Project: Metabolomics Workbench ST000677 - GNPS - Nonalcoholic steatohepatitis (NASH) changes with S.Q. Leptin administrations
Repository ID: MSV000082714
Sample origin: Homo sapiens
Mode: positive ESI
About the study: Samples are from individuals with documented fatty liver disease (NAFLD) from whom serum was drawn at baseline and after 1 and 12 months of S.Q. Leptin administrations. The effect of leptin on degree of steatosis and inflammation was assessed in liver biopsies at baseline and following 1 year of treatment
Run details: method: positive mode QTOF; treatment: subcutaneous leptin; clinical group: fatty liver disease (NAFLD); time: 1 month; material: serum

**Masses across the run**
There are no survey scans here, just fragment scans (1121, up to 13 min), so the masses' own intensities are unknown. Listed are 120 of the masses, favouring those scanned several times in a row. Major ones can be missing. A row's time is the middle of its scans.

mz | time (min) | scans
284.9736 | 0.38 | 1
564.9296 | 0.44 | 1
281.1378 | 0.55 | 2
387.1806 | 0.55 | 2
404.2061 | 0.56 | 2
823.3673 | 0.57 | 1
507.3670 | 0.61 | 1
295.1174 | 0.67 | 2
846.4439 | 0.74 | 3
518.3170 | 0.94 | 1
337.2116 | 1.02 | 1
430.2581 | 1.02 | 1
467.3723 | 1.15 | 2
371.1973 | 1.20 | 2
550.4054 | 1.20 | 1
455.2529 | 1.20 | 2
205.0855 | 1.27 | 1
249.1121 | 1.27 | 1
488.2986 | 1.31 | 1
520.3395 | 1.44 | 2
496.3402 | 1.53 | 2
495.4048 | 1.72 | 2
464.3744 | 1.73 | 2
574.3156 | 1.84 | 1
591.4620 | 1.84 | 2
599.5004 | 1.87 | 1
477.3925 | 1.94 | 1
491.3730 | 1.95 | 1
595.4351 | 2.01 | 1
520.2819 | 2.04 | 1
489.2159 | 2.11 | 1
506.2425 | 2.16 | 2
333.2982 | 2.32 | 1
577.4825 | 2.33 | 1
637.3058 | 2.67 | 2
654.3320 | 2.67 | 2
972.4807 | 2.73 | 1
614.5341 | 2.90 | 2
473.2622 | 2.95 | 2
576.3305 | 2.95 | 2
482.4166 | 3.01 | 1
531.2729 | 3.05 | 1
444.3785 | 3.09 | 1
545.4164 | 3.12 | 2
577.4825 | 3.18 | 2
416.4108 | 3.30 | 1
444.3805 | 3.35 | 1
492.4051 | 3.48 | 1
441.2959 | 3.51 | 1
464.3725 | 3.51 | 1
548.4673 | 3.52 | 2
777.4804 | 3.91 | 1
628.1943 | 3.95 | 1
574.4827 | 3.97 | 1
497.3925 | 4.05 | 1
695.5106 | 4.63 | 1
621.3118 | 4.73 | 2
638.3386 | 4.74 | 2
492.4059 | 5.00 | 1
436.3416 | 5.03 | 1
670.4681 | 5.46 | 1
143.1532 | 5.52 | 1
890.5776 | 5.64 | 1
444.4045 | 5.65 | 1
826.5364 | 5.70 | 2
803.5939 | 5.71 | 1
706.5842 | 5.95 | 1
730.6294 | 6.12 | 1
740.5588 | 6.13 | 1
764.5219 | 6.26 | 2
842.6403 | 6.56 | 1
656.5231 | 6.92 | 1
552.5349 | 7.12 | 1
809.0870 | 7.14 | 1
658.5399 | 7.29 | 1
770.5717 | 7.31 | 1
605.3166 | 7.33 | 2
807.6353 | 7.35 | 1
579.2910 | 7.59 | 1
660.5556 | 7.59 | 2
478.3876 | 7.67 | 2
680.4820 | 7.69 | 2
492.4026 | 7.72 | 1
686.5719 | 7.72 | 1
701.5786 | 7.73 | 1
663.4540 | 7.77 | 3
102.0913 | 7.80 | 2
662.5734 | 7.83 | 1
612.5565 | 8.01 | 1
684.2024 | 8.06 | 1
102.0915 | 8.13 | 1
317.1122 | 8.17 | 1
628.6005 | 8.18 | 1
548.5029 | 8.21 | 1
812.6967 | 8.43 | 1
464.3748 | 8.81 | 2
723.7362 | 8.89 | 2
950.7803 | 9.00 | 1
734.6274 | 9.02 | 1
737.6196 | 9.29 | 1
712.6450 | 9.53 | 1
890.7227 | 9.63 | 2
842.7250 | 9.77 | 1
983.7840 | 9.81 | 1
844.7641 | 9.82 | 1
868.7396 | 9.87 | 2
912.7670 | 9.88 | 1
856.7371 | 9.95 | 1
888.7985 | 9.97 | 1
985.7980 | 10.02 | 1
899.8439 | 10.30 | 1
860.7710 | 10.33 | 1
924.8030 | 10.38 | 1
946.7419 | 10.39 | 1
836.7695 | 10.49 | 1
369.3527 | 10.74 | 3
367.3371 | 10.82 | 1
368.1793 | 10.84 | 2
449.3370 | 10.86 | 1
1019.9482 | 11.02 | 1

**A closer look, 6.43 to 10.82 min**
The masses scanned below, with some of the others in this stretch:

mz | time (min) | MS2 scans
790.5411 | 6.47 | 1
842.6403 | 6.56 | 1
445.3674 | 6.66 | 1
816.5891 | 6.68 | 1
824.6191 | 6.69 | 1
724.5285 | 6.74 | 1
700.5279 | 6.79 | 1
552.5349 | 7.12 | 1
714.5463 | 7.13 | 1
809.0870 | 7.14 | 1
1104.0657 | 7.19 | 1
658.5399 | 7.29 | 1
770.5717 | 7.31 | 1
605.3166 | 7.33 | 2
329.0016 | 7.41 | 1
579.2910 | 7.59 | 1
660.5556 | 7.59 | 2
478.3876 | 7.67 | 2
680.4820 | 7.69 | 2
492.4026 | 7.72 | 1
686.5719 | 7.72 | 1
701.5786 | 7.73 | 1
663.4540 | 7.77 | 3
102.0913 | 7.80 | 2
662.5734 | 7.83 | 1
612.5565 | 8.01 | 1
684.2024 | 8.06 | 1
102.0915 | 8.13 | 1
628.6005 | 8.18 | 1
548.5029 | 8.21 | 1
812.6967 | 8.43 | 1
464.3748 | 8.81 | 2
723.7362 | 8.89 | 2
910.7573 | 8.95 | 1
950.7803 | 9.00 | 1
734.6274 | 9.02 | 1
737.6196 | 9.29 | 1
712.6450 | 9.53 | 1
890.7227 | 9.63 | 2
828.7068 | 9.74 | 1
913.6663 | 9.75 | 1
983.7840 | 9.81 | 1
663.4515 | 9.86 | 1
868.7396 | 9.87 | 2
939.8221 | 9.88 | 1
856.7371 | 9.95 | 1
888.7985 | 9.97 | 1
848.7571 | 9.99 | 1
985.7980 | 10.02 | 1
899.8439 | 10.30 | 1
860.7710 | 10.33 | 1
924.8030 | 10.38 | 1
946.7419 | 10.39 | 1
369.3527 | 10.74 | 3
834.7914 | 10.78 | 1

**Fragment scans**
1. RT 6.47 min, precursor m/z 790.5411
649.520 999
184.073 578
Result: Tentative composition C45H77NO8P+. Confidence 0.83. Likely class: Glycerophospholipids.
Peaks: 649.520 C43H69O4+; 184.073 C5H15NO4P+

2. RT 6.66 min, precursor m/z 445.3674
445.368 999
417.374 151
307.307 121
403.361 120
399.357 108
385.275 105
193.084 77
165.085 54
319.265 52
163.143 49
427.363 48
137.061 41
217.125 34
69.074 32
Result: Tentative composition C29H49O3+.

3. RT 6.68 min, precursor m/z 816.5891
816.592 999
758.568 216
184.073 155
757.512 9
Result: Tentative composition C48H83NO7P+. This scan alone may not settle the call.

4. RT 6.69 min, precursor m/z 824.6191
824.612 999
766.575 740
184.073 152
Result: Tentative composition C47H87NO8P+.
Peaks: 824.612 C47H87NO8P+ precursor; 766.575 C44H81NO7P+ (loss of C3H6O); 184.073 C5H15NO4P+

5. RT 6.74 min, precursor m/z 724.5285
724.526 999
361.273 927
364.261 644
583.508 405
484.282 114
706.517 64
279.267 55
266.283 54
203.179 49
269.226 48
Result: Tentatively the lipid PE O-36:5 (C41H74NO7P, [M+H]+). Confidence 0.59.
Peaks: 724.526 C41H75NO7P+ precursor; 706.517 C41H73NO6P+ (loss of H2O); 583.508 C39H67O3+; 484.282 C25H43NO6P+; 361.273 C23H37O3+; 279.267 C19H35O+; 269.226 C20H29+; 266.283 C18H36N+; 203.179 C15H23+

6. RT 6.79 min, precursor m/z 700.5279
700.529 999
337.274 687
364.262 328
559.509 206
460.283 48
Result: Tentatively the lipid PE O-34:3 (C39H74NO7P, [M+H]+). Confidence 0.58.
Peaks: 700.529 C39H75NO7P+ precursor; 559.509 C37H67O3+; 460.283 C23H43NO6P+; 337.274 C21H37O3+

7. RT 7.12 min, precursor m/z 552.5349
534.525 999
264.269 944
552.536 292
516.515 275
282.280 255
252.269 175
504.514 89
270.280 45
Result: Cer 18:1;O2/17:0, C35H69NO3, [M+H]+; ceramide by its class-specific fragments.
Peaks: 552.536 C35H70NO3+ precursor; 534.525 C35H68NO2+ (loss of H2O); 516.515 C35H66NO+ (loss of 2 H2O); 504.514 C34H66NO+ (loss of CH4O2); 282.280 C18H36NO+; 270.280 C17H36NO+; 264.269 C18H34N+; 252.269 C17H34N+

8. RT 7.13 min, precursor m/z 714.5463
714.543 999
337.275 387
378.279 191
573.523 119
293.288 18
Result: Tentative composition C40H77NO7P+.
Peaks: 714.543 C40H77NO7P+ precursor; 573.523 C38H69O3+; 378.279 C26H36NO+; 337.275 C21H37O3+

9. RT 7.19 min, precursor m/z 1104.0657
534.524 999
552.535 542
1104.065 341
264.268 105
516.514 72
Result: Appears at about the same time as scan 7, and the two masses fit one molecule, C35H69NO3, as [M+H]+ there and [2M+H]+ here. So this ion is probably C70H139N2O6+.

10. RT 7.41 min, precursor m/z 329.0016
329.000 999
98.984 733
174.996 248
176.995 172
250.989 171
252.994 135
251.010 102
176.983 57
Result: Formula candidates: C13H8F2O6P+, score 0.26.

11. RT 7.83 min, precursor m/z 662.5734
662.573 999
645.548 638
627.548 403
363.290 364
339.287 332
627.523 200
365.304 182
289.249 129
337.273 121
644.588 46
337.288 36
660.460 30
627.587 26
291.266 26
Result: Tentative composition C41H76NO5+.
Peaks: 662.573 C41H76NO5+ precursor; 645.548 C41H73O5+ (loss of NH3); 365.304 C23H41O3+; 363.290 C23H39O3+; 337.288 C25H37+; 337.273 C21H37O3+

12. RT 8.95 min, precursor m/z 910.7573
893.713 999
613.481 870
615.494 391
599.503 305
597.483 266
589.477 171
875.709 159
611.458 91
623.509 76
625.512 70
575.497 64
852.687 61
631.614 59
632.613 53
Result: The ion is C57H100NO7+.

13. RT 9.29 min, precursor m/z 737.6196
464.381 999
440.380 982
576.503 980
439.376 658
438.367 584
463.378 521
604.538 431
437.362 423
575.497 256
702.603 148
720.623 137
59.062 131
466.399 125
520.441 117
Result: Tentative composition C47H81N2O4+. This ion alone may not settle the call.

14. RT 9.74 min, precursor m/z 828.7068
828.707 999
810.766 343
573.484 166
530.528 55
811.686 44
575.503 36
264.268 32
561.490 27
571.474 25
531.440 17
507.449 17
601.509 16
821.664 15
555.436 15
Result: Tentative composition C52H94NO6+. This scan alone may not settle the call.

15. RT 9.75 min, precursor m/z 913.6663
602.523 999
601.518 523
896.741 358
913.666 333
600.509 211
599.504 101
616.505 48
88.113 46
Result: Tentative composition C57H94KO6+. This ion alone may not settle the call.

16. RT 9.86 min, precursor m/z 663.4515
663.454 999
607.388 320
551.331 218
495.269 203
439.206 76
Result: Likely Tris(2,4-di-tert-butylphenyl)phosphate, CC(C)(C)c1ccc(OP(=O)(Oc2ccc(C(C)(C)C)cc2C(C)(C)C)Oc2ccc(C(C)(C)C)cc2C(C)(C)C)c(C(C)(C)C)c1 or a close isomer (C42H63O4P, [M+H]+). Confidence 0.74. Likely class: Organic phosphoric acids and derivatives.
Peaks: 663.454 C42H64O4P+ precursor; 607.388 C38H56O4P+ (loss of C4H8); 551.331 C34H48O4P+
Structure candidates for C42H63O4P [M+H]+, most likely first: Tris(2,4-di-tert-butylphenyl)phosphate, CC(C)(C)c1ccc(OP(=O)(Oc2ccc(C(C)(C)C)cc2C(C)(C)C)Oc2ccc(C(C)(C)C)cc2C(C)(C)C)c(C(C)(C)C)c1, p=0.39; tris(3,5-ditert-butylphenyl) phosphate, CC(C)(C)c1cc(OP(=O)(Oc2cc(C(C)(C)C)cc(C(C)(C)C)c2)Oc2cc(C(C)(C)C)cc(C(C)(C)C)c2)cc(C(C)(C)C)c1, p=0.04; something else, p=0.57

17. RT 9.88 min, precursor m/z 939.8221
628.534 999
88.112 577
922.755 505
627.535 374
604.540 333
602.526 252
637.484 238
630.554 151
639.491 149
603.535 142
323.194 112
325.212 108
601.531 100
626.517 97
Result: The ion is C57H111O9+.

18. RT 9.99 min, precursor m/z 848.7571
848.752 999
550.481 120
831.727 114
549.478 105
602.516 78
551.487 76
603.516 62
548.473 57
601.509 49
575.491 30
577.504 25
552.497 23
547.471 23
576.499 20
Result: Tentative composition C53H100NO6+. What was isolated is the M+2 isotope of that ion. Confidence 0.53.

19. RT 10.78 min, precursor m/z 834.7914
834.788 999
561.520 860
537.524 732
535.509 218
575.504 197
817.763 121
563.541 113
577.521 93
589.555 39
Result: The ion is C53H104NO5+. Confidence 1.00. Likely class: Glycerolipids.
Peaks: 834.788 C53H104NO5+ precursor; 817.763 C53H101O5+ (loss of NH3); 589.555 C39H73O3+; 577.521 C37H69O4+; 563.541 C37H71O3+; 537.524 C35H69O3+; 535.509 C35H67O3+

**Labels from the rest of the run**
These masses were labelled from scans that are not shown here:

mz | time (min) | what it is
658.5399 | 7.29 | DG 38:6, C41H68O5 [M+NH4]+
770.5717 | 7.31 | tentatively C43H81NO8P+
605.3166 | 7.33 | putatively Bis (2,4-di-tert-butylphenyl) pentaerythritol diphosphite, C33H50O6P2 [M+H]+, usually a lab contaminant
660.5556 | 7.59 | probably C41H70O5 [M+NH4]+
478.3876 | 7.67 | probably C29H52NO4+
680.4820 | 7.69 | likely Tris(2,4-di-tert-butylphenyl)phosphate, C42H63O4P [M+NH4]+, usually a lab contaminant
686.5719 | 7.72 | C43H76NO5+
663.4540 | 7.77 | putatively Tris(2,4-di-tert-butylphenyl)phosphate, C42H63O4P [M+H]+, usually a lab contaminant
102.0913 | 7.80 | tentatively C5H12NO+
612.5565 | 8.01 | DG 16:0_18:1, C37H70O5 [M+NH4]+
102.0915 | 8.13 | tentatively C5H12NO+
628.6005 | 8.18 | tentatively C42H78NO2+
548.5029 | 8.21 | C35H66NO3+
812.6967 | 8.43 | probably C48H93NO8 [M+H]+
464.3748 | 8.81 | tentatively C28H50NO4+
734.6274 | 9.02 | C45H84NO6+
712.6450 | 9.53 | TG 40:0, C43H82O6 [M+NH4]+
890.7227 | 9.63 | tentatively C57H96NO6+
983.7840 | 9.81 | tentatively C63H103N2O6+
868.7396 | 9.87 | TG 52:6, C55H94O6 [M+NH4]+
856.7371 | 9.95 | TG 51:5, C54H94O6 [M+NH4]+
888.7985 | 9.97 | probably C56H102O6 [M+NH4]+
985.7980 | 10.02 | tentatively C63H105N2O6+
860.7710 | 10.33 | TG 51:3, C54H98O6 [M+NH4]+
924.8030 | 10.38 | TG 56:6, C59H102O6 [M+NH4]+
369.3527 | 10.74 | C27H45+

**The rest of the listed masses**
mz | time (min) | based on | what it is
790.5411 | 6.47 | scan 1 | tentatively C45H77NO8P+
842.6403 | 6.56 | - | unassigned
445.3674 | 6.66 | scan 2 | tentatively C29H49O3+
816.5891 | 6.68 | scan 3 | tentatively C48H83NO7P+
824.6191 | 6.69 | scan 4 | tentatively C47H87NO8P+
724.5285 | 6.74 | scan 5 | tentatively PE O-36:5, C41H74NO7P [M+H]+
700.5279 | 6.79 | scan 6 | tentatively PE O-34:3, C39H74NO7P [M+H]+
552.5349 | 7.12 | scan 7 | Cer 18:1;O2/17:0, C35H69NO3 [M+H]+
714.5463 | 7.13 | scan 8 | tentatively C40H77NO7P+
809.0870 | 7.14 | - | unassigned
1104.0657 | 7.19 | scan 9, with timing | probably [2M+H]+ of the molecule that gives 552.5349 (Cer 18:1;O2/17:0)
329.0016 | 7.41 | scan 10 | unassigned
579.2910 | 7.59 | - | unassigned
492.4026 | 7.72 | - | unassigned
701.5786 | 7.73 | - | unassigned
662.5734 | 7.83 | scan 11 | tentatively C41H76NO5+
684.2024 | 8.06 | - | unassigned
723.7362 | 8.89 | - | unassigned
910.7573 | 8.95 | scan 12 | probably C57H100NO7+
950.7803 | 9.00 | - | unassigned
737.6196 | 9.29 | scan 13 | tentatively C47H81N2O4+
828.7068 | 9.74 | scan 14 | tentatively C52H94NO6+
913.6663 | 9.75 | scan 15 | tentatively C57H94KO6+
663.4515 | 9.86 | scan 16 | likely Tris(2,4-di-tert-butylphenyl)phosphate or an isomer, C42H63O4P [M+H]+, usually a lab contaminant
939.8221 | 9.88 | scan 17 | probably C57H111O9+
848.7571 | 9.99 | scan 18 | perhaps an isotope peak of C53H100NO6+
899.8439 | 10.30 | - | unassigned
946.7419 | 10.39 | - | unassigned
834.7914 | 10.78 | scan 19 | C53H104NO5+

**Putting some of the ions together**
- At 7.12 min, 2 masses probably come from one molecule, Cer 18:1;O2/17:0 (C35H69NO3): 552.5349 [M+H]+ and 1104.0657 [2M+H]+.